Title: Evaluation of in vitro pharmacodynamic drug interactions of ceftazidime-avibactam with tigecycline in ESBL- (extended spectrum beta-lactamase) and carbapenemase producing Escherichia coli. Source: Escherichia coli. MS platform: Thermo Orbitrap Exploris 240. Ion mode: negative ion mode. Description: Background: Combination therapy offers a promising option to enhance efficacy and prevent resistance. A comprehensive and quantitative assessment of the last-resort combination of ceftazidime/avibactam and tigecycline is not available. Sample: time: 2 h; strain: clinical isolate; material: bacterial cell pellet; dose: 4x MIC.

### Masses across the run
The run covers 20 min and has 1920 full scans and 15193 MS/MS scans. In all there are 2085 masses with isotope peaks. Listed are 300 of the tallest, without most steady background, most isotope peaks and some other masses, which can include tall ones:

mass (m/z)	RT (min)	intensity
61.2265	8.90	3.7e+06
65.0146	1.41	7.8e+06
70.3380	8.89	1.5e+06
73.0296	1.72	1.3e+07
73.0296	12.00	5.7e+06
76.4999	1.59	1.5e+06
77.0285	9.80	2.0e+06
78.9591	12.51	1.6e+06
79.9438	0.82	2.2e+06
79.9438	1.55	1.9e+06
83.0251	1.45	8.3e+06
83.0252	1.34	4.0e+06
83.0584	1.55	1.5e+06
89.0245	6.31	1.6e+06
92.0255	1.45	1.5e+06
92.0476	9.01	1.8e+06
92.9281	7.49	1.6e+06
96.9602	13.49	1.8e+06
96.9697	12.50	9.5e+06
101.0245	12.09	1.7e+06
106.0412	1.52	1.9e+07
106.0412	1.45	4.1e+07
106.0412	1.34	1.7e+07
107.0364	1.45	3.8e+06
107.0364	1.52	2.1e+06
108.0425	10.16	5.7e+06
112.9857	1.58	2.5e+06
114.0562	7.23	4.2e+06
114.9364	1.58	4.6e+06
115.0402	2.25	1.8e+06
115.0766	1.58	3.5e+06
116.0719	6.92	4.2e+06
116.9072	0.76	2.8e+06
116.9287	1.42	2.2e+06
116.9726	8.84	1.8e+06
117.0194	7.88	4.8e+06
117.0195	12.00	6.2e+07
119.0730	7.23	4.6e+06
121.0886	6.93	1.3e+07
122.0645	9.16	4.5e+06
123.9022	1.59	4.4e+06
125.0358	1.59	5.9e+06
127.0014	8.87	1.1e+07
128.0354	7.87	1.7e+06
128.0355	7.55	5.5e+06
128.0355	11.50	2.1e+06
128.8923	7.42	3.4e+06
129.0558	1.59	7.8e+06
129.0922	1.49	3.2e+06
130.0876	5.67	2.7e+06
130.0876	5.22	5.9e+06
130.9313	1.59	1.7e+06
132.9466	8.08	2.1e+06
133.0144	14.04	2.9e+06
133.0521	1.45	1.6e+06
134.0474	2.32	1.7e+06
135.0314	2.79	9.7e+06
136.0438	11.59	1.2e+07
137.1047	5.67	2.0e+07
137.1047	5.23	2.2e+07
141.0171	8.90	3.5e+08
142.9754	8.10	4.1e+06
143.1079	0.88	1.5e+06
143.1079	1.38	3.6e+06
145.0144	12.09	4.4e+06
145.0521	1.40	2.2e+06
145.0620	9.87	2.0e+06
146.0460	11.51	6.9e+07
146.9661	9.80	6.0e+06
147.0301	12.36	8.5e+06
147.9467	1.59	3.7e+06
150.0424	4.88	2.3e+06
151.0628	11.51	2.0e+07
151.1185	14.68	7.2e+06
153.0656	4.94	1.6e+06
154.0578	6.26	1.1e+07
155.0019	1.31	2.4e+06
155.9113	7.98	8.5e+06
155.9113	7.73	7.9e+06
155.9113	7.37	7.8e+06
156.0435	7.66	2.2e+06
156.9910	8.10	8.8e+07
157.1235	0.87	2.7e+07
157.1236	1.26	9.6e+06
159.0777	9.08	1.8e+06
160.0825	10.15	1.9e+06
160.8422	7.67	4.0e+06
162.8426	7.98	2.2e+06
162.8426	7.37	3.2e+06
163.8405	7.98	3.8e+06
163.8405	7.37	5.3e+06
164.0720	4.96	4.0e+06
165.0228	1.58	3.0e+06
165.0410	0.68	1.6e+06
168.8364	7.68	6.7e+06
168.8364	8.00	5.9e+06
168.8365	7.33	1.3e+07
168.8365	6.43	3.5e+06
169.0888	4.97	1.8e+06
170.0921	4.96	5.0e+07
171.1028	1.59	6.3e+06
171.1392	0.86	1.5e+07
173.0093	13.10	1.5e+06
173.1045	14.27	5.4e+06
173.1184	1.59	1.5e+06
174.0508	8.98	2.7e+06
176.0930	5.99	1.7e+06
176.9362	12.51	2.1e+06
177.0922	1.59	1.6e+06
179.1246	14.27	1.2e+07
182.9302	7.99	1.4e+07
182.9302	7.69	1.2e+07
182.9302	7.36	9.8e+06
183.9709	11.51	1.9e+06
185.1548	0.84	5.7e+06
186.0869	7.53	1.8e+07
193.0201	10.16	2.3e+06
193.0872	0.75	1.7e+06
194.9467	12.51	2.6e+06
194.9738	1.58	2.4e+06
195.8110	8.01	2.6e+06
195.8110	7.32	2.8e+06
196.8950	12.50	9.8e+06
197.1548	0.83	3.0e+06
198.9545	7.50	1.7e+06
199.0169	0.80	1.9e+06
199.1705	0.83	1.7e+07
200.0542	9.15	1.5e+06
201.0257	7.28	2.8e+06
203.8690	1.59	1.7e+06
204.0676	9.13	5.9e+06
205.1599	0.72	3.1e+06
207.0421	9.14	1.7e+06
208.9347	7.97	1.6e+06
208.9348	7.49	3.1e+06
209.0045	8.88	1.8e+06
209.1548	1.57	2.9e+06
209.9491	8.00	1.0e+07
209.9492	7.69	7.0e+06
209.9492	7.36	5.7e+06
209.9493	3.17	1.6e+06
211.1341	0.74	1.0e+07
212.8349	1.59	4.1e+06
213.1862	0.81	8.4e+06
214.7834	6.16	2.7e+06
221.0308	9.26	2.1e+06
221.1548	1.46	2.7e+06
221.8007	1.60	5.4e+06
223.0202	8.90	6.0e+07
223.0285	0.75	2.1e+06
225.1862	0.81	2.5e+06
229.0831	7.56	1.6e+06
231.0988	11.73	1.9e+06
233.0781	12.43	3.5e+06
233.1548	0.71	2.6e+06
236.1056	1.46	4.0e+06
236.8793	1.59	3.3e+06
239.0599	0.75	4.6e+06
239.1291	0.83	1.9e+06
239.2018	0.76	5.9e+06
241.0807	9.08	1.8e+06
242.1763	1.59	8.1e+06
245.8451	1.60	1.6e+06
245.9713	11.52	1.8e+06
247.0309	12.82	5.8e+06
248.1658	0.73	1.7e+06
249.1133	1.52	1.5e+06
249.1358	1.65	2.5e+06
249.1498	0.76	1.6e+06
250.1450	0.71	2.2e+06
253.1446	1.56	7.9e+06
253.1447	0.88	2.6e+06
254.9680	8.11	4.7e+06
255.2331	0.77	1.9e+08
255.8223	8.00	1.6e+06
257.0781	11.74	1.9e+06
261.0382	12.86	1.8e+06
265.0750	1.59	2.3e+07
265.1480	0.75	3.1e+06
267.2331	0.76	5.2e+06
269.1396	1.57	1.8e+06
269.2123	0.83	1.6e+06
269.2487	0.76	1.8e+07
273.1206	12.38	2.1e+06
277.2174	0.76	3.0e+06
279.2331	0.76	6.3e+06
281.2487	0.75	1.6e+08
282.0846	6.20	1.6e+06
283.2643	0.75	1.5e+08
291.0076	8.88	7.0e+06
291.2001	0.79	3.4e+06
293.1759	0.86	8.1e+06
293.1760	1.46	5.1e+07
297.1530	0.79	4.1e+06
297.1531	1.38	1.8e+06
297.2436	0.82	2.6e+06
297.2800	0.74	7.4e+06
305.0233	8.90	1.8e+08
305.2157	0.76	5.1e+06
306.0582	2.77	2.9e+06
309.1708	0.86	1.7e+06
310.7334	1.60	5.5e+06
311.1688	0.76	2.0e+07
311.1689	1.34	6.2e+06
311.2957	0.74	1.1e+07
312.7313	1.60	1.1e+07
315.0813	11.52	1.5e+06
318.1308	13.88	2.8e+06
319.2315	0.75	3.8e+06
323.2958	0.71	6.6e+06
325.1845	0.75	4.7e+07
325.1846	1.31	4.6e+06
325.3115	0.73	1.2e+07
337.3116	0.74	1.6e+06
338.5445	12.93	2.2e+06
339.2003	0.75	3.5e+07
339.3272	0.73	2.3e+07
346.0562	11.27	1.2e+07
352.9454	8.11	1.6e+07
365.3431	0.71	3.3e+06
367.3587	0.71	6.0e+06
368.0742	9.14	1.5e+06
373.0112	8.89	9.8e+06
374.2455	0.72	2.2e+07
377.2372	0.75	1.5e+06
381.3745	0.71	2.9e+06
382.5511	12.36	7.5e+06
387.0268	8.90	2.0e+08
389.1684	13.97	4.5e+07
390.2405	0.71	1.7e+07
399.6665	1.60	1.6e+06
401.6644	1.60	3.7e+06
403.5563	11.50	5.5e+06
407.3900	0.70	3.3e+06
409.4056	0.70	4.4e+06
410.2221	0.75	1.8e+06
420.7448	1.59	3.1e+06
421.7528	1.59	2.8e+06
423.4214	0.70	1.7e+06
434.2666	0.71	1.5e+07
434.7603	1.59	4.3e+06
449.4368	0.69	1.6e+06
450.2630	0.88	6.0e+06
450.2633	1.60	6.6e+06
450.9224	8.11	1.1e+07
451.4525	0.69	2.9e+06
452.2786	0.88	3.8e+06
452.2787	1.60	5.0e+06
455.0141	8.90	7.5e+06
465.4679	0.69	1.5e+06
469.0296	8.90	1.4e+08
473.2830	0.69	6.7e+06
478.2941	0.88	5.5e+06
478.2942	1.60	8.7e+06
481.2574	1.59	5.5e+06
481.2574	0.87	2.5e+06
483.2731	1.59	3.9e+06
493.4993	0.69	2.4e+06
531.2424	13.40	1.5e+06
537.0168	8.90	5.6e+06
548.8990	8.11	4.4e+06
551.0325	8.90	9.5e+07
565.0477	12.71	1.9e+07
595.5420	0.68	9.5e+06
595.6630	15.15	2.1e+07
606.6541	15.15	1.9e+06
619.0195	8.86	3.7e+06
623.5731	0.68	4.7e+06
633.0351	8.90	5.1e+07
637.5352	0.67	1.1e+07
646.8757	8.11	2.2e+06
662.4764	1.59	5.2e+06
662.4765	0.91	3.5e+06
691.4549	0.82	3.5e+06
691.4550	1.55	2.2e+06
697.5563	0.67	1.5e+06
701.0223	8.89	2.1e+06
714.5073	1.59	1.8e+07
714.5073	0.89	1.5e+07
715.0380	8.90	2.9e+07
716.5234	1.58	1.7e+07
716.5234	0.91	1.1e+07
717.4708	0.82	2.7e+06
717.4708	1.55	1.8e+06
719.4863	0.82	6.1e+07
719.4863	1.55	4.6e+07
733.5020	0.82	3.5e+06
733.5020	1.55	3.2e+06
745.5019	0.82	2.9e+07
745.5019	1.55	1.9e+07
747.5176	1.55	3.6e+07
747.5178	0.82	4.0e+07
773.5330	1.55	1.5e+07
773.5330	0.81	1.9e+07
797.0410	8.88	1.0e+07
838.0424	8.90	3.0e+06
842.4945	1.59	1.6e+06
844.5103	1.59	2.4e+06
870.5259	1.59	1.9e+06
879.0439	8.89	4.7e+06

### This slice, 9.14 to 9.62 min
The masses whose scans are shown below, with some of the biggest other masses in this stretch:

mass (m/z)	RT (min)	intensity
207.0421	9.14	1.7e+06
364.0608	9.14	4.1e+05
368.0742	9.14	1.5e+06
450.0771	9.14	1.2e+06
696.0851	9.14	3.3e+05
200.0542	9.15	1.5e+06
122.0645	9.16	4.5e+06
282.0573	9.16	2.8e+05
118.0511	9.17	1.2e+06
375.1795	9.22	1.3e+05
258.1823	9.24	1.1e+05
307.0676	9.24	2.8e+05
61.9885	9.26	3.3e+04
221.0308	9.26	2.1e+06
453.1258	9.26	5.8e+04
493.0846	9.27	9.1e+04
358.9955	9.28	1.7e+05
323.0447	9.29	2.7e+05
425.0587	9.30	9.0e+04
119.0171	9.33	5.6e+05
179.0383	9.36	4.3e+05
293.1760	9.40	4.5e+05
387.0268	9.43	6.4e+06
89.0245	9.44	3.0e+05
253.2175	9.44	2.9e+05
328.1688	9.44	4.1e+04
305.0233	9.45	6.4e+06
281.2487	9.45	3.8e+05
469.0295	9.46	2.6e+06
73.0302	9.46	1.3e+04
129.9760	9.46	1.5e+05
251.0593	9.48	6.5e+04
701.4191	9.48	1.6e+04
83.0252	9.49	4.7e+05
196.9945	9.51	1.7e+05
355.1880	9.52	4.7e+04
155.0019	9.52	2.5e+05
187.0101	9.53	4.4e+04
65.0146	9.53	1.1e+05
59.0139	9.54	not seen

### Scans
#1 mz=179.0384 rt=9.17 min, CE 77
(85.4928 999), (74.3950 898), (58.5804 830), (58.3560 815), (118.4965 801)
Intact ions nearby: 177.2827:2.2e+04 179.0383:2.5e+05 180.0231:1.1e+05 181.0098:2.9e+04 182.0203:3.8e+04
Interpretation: The ion is C6H11O4S-. This scan alone may not settle the call. Some main peaks are unassigned, so the spectrum may be mixed.

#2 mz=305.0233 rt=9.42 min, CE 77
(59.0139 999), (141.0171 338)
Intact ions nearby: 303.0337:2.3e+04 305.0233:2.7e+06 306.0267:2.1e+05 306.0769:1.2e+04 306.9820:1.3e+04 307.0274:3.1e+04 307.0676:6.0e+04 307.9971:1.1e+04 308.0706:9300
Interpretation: Reads as salt cluster ion (C8H12O8Na3-). This scan alone may not settle the call.

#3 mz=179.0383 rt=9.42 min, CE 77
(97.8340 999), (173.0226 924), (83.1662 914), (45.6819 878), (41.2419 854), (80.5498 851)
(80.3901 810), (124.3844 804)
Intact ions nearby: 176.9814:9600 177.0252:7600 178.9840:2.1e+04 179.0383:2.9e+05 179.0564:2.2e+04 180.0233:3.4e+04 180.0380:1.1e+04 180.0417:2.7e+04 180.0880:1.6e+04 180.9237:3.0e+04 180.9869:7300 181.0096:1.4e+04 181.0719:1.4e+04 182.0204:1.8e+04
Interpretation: Best ion formula, uncertain: C6H11O4S-. This scan alone may not settle the call. Some main peaks are unassigned, so the spectrum may be mixed.

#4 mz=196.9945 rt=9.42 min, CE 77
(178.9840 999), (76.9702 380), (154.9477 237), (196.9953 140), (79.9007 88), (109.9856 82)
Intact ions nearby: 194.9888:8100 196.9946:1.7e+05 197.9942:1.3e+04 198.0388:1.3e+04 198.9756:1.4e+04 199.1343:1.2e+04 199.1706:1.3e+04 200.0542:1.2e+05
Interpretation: Reads as inorganic or metal-containing ion. This scan alone may not settle the call.

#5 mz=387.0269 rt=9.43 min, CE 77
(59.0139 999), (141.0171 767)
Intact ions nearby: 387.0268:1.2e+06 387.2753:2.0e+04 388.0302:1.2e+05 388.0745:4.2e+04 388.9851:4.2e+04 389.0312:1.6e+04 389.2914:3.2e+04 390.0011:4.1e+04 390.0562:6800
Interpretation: Reads as salt cluster ion (C10H15O10Na4-). This scan alone may not settle the call.

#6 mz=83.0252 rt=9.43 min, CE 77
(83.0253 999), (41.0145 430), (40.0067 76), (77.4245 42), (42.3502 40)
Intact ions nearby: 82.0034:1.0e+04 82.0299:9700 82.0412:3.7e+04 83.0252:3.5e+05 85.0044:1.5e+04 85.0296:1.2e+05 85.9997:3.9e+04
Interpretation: Ion C3H3N2O-, likely [M-H]- of C3H4N2O; structure open.
Candidates for C3H4N2O [M-H]-, with the chance of each:
- N-cyanoacetamide, CC(=O)NC#N (0.45)
- none of these (0.55)

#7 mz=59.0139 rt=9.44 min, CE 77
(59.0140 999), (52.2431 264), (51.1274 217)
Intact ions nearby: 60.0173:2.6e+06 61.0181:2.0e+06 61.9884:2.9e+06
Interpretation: The ion is C2H3O2-. This scan alone may not settle the call.

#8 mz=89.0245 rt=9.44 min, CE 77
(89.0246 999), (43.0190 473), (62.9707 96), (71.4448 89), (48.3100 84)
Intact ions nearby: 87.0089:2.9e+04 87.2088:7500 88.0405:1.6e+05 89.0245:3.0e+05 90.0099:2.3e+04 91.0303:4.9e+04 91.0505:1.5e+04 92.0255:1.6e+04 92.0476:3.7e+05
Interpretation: The ion is C3H5O3-. This scan alone may not settle the call.
Peak formulas, by exact mass:
- 43.0190: C2H3O- loss of CH2O2
- 89.0246: C3H5O3- (precursor)

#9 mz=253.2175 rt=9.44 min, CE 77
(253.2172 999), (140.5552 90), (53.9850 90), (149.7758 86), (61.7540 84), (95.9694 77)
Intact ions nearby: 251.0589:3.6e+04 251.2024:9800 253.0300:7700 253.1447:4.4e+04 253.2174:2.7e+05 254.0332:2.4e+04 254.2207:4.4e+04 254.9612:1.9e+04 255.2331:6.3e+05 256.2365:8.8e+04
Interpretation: The ion is C16H29O2-. This scan alone may not settle the call.

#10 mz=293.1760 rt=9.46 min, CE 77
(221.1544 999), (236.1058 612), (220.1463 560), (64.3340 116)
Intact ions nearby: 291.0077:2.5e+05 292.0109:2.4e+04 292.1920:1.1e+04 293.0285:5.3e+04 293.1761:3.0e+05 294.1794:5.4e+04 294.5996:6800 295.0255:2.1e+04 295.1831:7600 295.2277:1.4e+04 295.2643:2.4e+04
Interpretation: Ion C17H25O4-, likely [M-H]- of C17H26O4; structure open.
Peak formulas, by exact mass:
- 220.1463: C14H20O2-•
- 221.1544: C14H21O2- loss of C3H4O2
- 236.1058: C13H16O4-•
Candidates for C17H26O4 [M-H]-, with the chance of each:
- CC(C)(C)C1=CC(O)(CCC(=O)O)C=C(C(C)(C)C)C1=O (0.36)
- CCOC(=O)C1=CC(O)(C(C)(C)C)C(=O)C(C(C)(C)C)=C1 (0.04)
- (3,5-ditert-butyl-4-hydroxyphenyl) 3-hydroxypropanoate, CC(C)(C)c1cc(OC(=O)CCO)cc(C(C)(C)C)c1O (0.04)
- none of these (0.56)

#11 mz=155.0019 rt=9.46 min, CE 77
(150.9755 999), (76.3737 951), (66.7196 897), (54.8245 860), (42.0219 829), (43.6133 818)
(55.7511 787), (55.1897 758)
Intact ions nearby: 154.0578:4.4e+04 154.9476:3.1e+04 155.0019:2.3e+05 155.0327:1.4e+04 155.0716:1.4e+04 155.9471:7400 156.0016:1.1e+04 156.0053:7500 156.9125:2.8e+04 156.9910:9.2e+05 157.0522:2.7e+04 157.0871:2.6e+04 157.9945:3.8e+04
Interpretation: Best ion formula, uncertain: C3H7O5S-. This scan alone may not settle the call. Some main peaks are unassigned, so the spectrum may be mixed.

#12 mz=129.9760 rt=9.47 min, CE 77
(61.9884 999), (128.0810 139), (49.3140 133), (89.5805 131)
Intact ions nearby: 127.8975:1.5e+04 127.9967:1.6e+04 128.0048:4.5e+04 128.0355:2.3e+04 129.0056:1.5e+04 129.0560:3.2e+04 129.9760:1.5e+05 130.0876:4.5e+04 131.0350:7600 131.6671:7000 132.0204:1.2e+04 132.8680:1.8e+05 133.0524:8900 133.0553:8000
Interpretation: Reads as salt cluster ion (CHNO5Na-). This scan alone may not settle the call.

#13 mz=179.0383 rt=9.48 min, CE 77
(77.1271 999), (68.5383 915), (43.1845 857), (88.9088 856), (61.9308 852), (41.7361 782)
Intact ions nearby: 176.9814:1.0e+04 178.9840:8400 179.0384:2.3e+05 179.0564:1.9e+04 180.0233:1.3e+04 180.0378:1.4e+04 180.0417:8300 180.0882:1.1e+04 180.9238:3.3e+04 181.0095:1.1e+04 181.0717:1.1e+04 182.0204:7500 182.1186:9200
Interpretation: Best ion formula, uncertain: C6H11O4S-. This scan alone may not settle the call. Some main peaks are unassigned, so the spectrum may be mixed.

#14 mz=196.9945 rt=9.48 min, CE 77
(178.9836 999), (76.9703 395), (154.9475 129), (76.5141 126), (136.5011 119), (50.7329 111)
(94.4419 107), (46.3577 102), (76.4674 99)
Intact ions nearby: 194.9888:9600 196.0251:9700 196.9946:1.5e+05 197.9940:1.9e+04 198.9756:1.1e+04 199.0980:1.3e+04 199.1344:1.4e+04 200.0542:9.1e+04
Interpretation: Reads as inorganic or metal-containing ion. This scan alone may not settle the call.

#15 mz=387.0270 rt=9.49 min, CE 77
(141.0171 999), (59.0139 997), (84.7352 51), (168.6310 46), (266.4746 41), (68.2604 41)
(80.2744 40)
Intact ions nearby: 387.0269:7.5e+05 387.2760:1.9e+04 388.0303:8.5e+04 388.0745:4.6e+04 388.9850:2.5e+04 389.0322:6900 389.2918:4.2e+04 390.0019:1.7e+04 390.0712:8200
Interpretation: Reads as salt cluster ion (C10H15O10Na4-).

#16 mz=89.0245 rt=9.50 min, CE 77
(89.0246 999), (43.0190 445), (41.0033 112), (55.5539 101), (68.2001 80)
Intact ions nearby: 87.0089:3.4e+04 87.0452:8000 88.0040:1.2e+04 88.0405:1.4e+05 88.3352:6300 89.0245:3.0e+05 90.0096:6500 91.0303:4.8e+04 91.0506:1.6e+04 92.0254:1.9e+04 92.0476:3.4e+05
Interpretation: The ion is C3H5O3-.
Peak formulas, by exact mass:
- 41.0033: C2HO- loss of CH4O2
- 43.0190: C2H3O- loss of CH2O2
- 89.0246: C3H5O3- (precursor)

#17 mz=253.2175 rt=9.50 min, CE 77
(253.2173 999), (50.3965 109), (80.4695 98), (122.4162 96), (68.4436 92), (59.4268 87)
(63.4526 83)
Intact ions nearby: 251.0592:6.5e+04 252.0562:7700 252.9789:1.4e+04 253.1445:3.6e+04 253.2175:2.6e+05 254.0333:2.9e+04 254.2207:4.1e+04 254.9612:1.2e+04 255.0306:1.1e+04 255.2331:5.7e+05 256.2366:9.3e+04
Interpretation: The ion is C16H29O2-. This scan alone may not settle the call.

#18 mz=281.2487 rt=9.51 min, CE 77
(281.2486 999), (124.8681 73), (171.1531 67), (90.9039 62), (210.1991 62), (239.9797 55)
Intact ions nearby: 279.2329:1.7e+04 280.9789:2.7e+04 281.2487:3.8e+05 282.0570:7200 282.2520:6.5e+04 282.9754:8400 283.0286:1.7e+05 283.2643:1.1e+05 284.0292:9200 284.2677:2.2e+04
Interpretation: The ion is C18H33O2-.

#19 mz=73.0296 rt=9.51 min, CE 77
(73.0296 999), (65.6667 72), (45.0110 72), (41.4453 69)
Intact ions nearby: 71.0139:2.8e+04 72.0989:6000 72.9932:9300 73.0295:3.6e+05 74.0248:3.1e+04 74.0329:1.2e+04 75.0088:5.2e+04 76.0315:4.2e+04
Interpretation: Best ion formula, uncertain: C3H5O2-. This scan alone may not settle the call.

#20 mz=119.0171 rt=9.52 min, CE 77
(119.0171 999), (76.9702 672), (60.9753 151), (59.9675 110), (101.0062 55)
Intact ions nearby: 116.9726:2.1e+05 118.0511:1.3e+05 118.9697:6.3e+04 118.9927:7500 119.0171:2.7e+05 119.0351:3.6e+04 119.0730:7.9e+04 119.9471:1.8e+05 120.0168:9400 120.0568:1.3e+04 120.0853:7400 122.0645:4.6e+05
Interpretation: Best ion formula, uncertain: C4H7O2S-.
Peak formulas, by exact mass:
- 60.9753: CHOS- loss of C3H6O
- 76.9702: CHO2S- loss of C3H6
- 101.0062: C4H5OS- loss of H2O
- 119.0171: C4H7O2S- (precursor)

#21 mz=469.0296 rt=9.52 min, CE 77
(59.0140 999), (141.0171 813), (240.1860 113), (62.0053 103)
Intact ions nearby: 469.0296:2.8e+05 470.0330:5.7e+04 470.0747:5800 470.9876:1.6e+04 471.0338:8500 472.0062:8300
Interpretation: Reads as salt cluster ion (C12H18O12Na5-). This scan alone may not settle the call.

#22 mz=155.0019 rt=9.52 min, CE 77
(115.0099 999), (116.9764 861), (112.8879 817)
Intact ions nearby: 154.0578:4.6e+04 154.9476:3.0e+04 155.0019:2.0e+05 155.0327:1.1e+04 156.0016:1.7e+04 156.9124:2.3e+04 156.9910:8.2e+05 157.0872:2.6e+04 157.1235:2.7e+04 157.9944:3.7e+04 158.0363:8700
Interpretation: Best ion formula, uncertain: C3H7O5S-. This scan alone may not settle the call. Some main peaks are unassigned, so the spectrum may be mixed.

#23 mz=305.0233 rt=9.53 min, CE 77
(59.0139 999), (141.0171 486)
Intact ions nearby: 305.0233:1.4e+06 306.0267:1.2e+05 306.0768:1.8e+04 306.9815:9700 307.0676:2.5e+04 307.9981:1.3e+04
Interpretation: Reads as salt cluster ion (C8H12O8Na3-). This scan alone may not settle the call.

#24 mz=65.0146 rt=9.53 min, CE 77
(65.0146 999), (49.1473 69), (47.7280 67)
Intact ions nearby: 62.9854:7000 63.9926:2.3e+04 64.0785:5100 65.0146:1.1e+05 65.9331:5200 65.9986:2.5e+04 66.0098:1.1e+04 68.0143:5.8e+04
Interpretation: Best ion formula, uncertain: C3HN2-. This scan alone may not settle the call.

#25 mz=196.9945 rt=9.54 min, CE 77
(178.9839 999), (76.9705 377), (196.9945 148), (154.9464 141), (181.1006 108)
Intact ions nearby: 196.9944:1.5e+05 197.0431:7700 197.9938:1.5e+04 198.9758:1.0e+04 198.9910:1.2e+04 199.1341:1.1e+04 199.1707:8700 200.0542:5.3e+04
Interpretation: Reads as inorganic or metal-containing ion. This scan alone may not settle the call.

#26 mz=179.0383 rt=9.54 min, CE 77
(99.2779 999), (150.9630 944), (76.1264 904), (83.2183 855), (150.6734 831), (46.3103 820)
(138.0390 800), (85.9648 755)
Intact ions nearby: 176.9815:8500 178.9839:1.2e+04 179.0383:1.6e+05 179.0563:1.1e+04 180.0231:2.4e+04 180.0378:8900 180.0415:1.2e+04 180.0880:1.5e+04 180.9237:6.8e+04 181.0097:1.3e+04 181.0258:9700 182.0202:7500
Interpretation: Best ion formula, uncertain: C6H11O4S-. This scan alone may not settle the call. Some main peaks are unassigned, so the spectrum may be mixed.

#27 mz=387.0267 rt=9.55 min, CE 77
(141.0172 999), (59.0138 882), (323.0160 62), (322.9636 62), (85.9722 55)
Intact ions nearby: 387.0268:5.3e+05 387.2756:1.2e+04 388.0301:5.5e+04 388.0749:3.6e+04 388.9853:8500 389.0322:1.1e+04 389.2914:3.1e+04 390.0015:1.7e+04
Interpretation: Reads as salt cluster ion (C10H15O10Na4-). This scan alone may not settle the call.

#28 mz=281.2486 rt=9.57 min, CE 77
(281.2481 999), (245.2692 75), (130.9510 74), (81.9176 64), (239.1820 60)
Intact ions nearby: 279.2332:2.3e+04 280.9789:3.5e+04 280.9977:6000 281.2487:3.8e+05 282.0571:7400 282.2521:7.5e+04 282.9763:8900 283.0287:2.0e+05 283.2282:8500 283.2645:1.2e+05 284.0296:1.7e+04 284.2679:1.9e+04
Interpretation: The ion is C18H33O2-.

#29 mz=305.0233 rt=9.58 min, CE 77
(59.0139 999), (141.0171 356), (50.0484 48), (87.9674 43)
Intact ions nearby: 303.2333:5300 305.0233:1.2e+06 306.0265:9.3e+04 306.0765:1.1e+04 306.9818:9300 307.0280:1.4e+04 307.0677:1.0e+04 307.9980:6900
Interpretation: Reads as salt cluster ion (C8H12O8Na3-). This scan alone may not settle the call.

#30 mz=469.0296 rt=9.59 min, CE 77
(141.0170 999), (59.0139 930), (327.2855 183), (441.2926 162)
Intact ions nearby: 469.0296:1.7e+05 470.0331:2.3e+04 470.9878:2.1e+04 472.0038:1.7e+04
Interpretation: Reads as salt cluster ion (C12H18O12Na5-). This scan alone may not settle the call.

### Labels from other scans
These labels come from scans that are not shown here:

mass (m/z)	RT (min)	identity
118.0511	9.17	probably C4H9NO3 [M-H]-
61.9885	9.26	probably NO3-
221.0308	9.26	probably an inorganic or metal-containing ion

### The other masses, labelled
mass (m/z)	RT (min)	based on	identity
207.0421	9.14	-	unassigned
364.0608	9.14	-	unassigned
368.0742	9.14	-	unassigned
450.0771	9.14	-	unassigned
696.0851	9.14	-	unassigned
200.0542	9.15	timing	probably [M-H+CH3COONa]- of the molecule that gives 118.0511 (C4H9NO3)
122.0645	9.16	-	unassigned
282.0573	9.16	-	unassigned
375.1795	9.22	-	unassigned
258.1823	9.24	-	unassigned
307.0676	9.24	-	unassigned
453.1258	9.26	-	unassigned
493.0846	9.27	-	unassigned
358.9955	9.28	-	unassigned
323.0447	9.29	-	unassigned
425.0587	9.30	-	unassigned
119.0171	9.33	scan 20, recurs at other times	tentatively C4H7O2S- (perhaps background, or a peak's tail)
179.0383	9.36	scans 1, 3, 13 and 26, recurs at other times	probably C6H11O4S- (the spectrum may be mixed) (perhaps background, or a peak's tail)
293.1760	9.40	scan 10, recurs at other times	probably C17H26O4 [M-H]- (perhaps background, or a peak's tail)
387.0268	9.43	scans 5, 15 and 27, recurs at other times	probably a salt cluster ion (perhaps background, or a peak's tail)
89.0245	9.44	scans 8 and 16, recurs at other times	probably C3H5O3- (perhaps background, or a peak's tail)
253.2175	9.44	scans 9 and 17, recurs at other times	probably C16H29O2- (perhaps background, or a peak's tail)
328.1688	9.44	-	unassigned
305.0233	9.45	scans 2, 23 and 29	probably a salt cluster ion
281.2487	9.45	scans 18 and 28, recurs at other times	probably C18H33O2- (perhaps background, or a peak's tail)
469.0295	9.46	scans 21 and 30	probably a salt cluster ion
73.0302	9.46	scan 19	tentatively C3H5O2-
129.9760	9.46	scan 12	probably a salt cluster ion
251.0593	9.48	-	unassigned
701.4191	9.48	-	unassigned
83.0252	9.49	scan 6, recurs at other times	probably C3H4N2O [M-H]- (perhaps background, or a peak's tail)
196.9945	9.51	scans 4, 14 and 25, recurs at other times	probably an inorganic or metal-containing ion (perhaps background, or a peak's tail)
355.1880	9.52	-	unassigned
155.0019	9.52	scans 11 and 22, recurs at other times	tentatively C3H7O5S- (the spectrum may be mixed) (perhaps background, or a peak's tail)
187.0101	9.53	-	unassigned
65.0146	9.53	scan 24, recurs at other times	tentatively C3HN2- (perhaps background, or a peak's tail)
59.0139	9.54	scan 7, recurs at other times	probably C2H3O2- (not in the survey scan, so doubtful) (perhaps background, or a peak's tail)

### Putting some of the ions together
- At 9.17 min, 2 masses probably come from one molecule, C4H9NO3: 118.0511 [M-H]- and 200.0542 [M-H+CH3COONa]-.